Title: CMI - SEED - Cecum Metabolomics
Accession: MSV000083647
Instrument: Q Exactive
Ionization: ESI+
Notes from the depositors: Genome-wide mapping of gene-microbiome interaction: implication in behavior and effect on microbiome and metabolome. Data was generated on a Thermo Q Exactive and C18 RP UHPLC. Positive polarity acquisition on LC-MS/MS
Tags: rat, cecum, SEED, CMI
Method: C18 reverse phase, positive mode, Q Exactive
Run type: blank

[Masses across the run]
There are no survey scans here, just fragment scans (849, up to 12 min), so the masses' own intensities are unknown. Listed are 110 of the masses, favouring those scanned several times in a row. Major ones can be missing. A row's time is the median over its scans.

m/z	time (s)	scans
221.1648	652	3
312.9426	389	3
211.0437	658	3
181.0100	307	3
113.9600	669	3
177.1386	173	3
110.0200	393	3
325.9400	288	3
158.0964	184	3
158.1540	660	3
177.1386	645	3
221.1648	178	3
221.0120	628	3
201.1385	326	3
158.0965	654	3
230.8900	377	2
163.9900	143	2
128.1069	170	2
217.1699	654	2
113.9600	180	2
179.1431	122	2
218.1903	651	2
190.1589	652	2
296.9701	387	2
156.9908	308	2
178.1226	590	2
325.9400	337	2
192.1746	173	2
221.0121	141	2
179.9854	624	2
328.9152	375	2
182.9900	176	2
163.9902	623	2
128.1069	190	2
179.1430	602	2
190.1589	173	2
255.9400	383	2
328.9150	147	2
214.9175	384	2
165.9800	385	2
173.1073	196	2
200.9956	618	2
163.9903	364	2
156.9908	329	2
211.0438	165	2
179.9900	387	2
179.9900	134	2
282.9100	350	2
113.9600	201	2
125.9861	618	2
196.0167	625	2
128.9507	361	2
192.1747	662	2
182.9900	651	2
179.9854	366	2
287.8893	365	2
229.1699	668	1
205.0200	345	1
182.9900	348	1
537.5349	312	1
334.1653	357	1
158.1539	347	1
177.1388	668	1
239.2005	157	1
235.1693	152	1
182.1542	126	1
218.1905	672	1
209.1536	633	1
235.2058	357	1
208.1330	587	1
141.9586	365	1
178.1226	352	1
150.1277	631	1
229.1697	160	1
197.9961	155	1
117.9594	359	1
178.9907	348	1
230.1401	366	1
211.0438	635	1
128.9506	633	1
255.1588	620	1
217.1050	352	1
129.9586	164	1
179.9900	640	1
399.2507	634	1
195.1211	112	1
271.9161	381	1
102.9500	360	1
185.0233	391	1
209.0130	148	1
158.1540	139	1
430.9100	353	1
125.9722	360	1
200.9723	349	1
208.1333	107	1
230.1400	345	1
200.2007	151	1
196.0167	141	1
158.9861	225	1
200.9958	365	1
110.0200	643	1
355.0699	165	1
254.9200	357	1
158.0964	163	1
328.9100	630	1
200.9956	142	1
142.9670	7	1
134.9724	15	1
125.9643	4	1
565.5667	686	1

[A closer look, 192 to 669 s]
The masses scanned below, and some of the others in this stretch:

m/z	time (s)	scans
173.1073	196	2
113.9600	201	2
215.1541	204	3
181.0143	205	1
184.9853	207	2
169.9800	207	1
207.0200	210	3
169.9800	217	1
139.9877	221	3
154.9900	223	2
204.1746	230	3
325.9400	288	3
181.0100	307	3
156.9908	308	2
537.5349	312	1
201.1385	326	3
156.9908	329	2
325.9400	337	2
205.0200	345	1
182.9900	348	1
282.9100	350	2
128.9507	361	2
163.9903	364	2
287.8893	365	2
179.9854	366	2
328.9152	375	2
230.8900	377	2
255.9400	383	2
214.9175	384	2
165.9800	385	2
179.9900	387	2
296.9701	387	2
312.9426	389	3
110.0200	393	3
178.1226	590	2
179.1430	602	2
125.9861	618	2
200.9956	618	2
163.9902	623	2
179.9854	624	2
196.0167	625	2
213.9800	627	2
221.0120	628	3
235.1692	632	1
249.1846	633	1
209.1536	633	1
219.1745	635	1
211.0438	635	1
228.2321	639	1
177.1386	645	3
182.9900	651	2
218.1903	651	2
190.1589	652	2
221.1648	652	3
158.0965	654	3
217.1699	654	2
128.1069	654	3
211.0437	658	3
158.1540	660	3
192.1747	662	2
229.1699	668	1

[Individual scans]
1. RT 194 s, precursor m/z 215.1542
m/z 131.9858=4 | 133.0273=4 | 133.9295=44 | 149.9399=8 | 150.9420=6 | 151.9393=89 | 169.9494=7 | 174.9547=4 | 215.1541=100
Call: Reads as inorganic or metal-containing ion.

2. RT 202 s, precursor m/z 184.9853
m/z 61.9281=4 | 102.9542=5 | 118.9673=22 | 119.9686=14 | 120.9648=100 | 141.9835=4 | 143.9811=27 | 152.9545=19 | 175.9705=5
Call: Reads as inorganic or metal-containing ion.

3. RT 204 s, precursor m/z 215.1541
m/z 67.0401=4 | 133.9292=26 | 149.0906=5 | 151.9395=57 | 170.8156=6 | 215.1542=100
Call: Reads as inorganic or metal-containing ion. A better scan would help confirm this.

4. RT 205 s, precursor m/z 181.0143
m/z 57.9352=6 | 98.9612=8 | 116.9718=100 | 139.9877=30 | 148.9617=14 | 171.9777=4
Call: Reads as inorganic or metal-containing ion.

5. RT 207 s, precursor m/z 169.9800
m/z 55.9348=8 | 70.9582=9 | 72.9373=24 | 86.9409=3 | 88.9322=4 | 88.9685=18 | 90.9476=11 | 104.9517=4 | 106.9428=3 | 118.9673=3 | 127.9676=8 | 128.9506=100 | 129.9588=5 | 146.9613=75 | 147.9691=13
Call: Reads as inorganic or metal-containing ion.

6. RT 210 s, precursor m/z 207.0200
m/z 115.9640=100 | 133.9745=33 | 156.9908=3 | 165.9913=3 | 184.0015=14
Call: Reads as inorganic or metal-containing ion. A better scan would help confirm this.

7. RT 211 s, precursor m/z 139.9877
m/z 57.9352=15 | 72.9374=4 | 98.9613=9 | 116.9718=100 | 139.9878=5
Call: Reads as inorganic or metal-containing ion.

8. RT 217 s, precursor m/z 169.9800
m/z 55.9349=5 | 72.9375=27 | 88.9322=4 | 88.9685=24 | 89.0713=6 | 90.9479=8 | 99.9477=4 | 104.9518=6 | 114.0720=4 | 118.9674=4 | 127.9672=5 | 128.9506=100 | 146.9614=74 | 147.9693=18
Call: Reads as inorganic or metal-containing ion.

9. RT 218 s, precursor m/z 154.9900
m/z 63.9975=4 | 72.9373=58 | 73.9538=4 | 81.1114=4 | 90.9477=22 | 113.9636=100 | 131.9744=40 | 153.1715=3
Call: Reads as inorganic or metal-containing ion.

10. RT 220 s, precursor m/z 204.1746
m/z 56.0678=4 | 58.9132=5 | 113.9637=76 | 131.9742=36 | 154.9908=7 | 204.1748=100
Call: Ion formula probably C14H22N+. A better scan would help confirm this. Some main peaks are unassigned, so the spectrum may be mixed.

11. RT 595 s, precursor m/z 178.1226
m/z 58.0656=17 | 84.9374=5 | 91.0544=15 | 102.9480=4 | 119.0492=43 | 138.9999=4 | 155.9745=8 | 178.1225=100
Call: The ion is C11H16NO+.
Peak formulas, by exact mass:
58.0656 C3H8N+ (loss of C8H8O)
91.0544 C7H7+ (loss of C4H9NO)
119.0492 C8H7O+ (loss of C3H9N)
178.1225 precursor
Ranked candidates for C11H16NO [M]+:
0.17 (3-formylphenyl)methyl-trimethylazanium, C[N+](C)(C)Cc1cccc(C=O)c1
0.17 (2-formylphenyl)methyl-trimethylazanium, C[N+](C)(C)Cc1ccccc1C=O
0.16 trimethyl(phenacyl)azanium, C[N+](C)(C)CC(=O)c1ccccc1
0.04 (4-formylphenyl)methyl-trimethylazanium, C[N+](C)(C)Cc1ccc(C=O)cc1
0.46 none of these

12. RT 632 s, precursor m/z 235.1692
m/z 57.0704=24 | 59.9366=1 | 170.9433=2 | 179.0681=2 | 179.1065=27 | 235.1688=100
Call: C15H23O2+; most likely C15H22O2 as [M+H]+. No structure assigned.
Peak formulas, by exact mass:
57.0704 C4H9+ (loss of C11H14O2)
179.1065 C11H15O2+ (loss of C4H8)
235.1688 precursor
Ranked candidates for C15H22O2 [M+H]+:
0.32 3,5-Ditert-butyl-4-hydroxybenzaldehyde, CC(C)(C)c1cc(C=O)cc(C(C)(C)C)c1O
0.06 3,5-Di-tert-butylsalicylaldehyde, CC(C)(C)c1cc(C=O)c(O)c(C(C)(C)C)c1
0.62 none of these

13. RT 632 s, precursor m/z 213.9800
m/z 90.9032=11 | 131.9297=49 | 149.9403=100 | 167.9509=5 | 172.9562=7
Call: Reads as inorganic or metal-containing ion.

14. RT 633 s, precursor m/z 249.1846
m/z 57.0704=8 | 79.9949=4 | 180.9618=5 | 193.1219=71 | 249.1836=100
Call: C16H25O2+; most likely C16H24O2 as [M+H]+. No structure assigned.
Peak formulas, by exact mass:
57.0704 C4H9+ (loss of C12H16O2)
193.1219 C12H17O2+ (loss of C4H8)
249.1836 precursor
Ranked candidates for C16H24O2 [M+H]+:
0.36 3',5'-Bis(tert-butyl)-4'-hydroxyacetophenone, CC(=O)c1cc(C(C)(C)C)c(O)c(C(C)(C)C)c1
0.06 2,2-dimethyl-6-pentyl-3,4-dihydrochromen-7-ol, CCCCCc1cc2c(cc1O)OC(C)(C)CC2
0.58 none of these

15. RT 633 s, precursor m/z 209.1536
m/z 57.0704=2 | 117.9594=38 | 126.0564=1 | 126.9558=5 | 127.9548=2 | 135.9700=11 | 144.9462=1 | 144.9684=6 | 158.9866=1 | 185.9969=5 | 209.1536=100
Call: Ion formula probably C13H21O2+. A better scan would help confirm this.

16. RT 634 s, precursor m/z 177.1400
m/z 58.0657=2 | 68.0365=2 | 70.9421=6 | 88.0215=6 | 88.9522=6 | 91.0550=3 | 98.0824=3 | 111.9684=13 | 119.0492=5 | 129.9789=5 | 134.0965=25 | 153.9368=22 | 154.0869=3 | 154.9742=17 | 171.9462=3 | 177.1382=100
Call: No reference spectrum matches. No formula scored well.

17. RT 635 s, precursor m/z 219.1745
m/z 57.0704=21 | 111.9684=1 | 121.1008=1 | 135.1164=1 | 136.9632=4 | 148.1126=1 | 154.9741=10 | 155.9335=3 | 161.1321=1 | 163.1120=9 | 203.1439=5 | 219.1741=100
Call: C15H23O+; most likely C15H22O as [M+H]+. No structure assigned.
Peak formulas, by exact mass:
57.0704 C4H9+ (loss of C11H14O)
121.1008 C9H13+ (loss of C6H10O)
161.1321 C12H17+ (loss of C3H6O)
163.1120 C11H15O+ (loss of C4H8)
203.1439 C14H19O+ (loss of CH4)
219.1741 precursor
Ranked candidates for C15H22O [M+H]+:
0.22 3,5-Di-tert-butylbenzaldehyde, CC(C)(C)c1cc(C=O)cc(C(C)(C)C)c1
0.10 C=C1C=C(C(C)(C)C)C(=O)C(C(C)(C)C)=C1
0.68 none of these

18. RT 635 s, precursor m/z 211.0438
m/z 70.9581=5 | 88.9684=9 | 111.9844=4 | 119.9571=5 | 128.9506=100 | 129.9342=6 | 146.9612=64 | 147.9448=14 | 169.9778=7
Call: Reads as inorganic or metal-containing ion.

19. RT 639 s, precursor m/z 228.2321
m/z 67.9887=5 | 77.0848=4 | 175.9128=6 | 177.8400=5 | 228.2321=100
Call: The ion is C14H30NO+. A better scan would help confirm this.

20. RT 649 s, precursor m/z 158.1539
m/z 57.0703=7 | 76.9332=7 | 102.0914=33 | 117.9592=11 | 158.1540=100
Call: C9H20NO+; most likely C9H19NO as [M+H]+. No structure assigned.
Peak formulas, by exact mass:
57.0703 C4H9+ (loss of C5H11NO)
102.0914 C5H12NO+ (loss of C4H8)
158.1540 precursor
Ranked candidates for C9H19NO [M+H]+:
0.30 N,N-dibutylformamide, CCCCN(C=O)CCCC
0.05 N-tert-butyl-2,2-dimethylpropanamide, CC(C)(C)NC(=O)C(C)(C)C
0.65 none of these

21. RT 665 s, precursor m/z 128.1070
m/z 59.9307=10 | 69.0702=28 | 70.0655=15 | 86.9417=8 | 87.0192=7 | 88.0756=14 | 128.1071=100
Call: The ion is C7H14NO+.
Peak formulas, by exact mass:
69.0702 C5H9+ (loss of C2H5NO)
70.0655 C4H8N+ (loss of C3H6O)
88.0756 C4H10NO+ (loss of C3H4)
128.1071 precursor

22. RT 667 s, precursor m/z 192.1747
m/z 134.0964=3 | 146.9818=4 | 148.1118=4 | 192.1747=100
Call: The ion is C13H22N+.
Peak formulas, by exact mass:
134.0964 C9H12N+ (loss of C4H10)
148.1118 C10H14N+ (loss of C3H8)
192.1747 precursor

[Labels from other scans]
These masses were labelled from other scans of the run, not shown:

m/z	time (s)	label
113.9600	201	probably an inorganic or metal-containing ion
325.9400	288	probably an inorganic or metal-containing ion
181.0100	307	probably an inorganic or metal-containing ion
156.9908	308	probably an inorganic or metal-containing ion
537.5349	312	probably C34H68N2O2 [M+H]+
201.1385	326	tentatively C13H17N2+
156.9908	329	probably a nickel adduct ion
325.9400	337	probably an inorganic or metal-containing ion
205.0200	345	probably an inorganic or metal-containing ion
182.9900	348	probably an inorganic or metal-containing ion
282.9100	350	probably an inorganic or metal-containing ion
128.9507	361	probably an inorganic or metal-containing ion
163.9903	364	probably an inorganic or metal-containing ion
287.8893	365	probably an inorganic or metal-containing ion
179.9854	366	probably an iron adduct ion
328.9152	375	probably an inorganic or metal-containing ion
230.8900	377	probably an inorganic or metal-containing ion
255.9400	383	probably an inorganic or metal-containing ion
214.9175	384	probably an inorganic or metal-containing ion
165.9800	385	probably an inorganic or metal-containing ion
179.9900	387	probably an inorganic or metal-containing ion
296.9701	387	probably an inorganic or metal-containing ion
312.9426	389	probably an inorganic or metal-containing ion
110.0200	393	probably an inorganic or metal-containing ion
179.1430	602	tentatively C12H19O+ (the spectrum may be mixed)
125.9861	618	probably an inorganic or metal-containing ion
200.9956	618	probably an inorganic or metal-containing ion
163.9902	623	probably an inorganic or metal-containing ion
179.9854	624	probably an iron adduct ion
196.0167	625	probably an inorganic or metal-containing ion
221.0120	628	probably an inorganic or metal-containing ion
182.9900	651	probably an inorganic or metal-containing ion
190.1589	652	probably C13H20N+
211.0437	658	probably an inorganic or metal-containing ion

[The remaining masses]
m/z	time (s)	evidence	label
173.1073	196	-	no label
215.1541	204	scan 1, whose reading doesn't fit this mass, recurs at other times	no label (perhaps background, or a peak's tail)
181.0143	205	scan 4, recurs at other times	probably an inorganic or metal-containing ion (perhaps background, or a peak's tail)
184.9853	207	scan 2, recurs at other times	probably an inorganic or metal-containing ion (perhaps background, or a peak's tail)
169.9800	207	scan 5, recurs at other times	probably an inorganic or metal-containing ion (perhaps background, or a peak's tail)
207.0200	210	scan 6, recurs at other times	probably an inorganic or metal-containing ion (perhaps background, or a peak's tail)
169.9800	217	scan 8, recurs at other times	probably an inorganic or metal-containing ion (perhaps background, or a peak's tail)
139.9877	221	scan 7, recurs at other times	probably an inorganic or metal-containing ion (perhaps background, or a peak's tail)
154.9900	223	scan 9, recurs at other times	probably an inorganic or metal-containing ion (perhaps background, or a peak's tail)
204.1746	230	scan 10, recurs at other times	tentatively C14H22N+ (the spectrum may be mixed) (perhaps background, or a peak's tail)
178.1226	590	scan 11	C11H16NO+
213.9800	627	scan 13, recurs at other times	probably an inorganic or metal-containing ion (perhaps background, or a peak's tail)
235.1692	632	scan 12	probably C15H22O2 [M+H]+
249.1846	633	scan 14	probably C16H24O2 [M+H]+
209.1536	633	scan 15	tentatively C13H21O2+
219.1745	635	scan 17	probably C15H22O [M+H]+
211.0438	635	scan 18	probably an inorganic or metal-containing ion
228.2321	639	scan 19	probably C14H30NO+
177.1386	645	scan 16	no label
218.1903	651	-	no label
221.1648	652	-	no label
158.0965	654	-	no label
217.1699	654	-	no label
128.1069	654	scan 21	C7H14NO+
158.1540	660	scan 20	probably C9H19NO [M+H]+
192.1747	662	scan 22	C13H22N+
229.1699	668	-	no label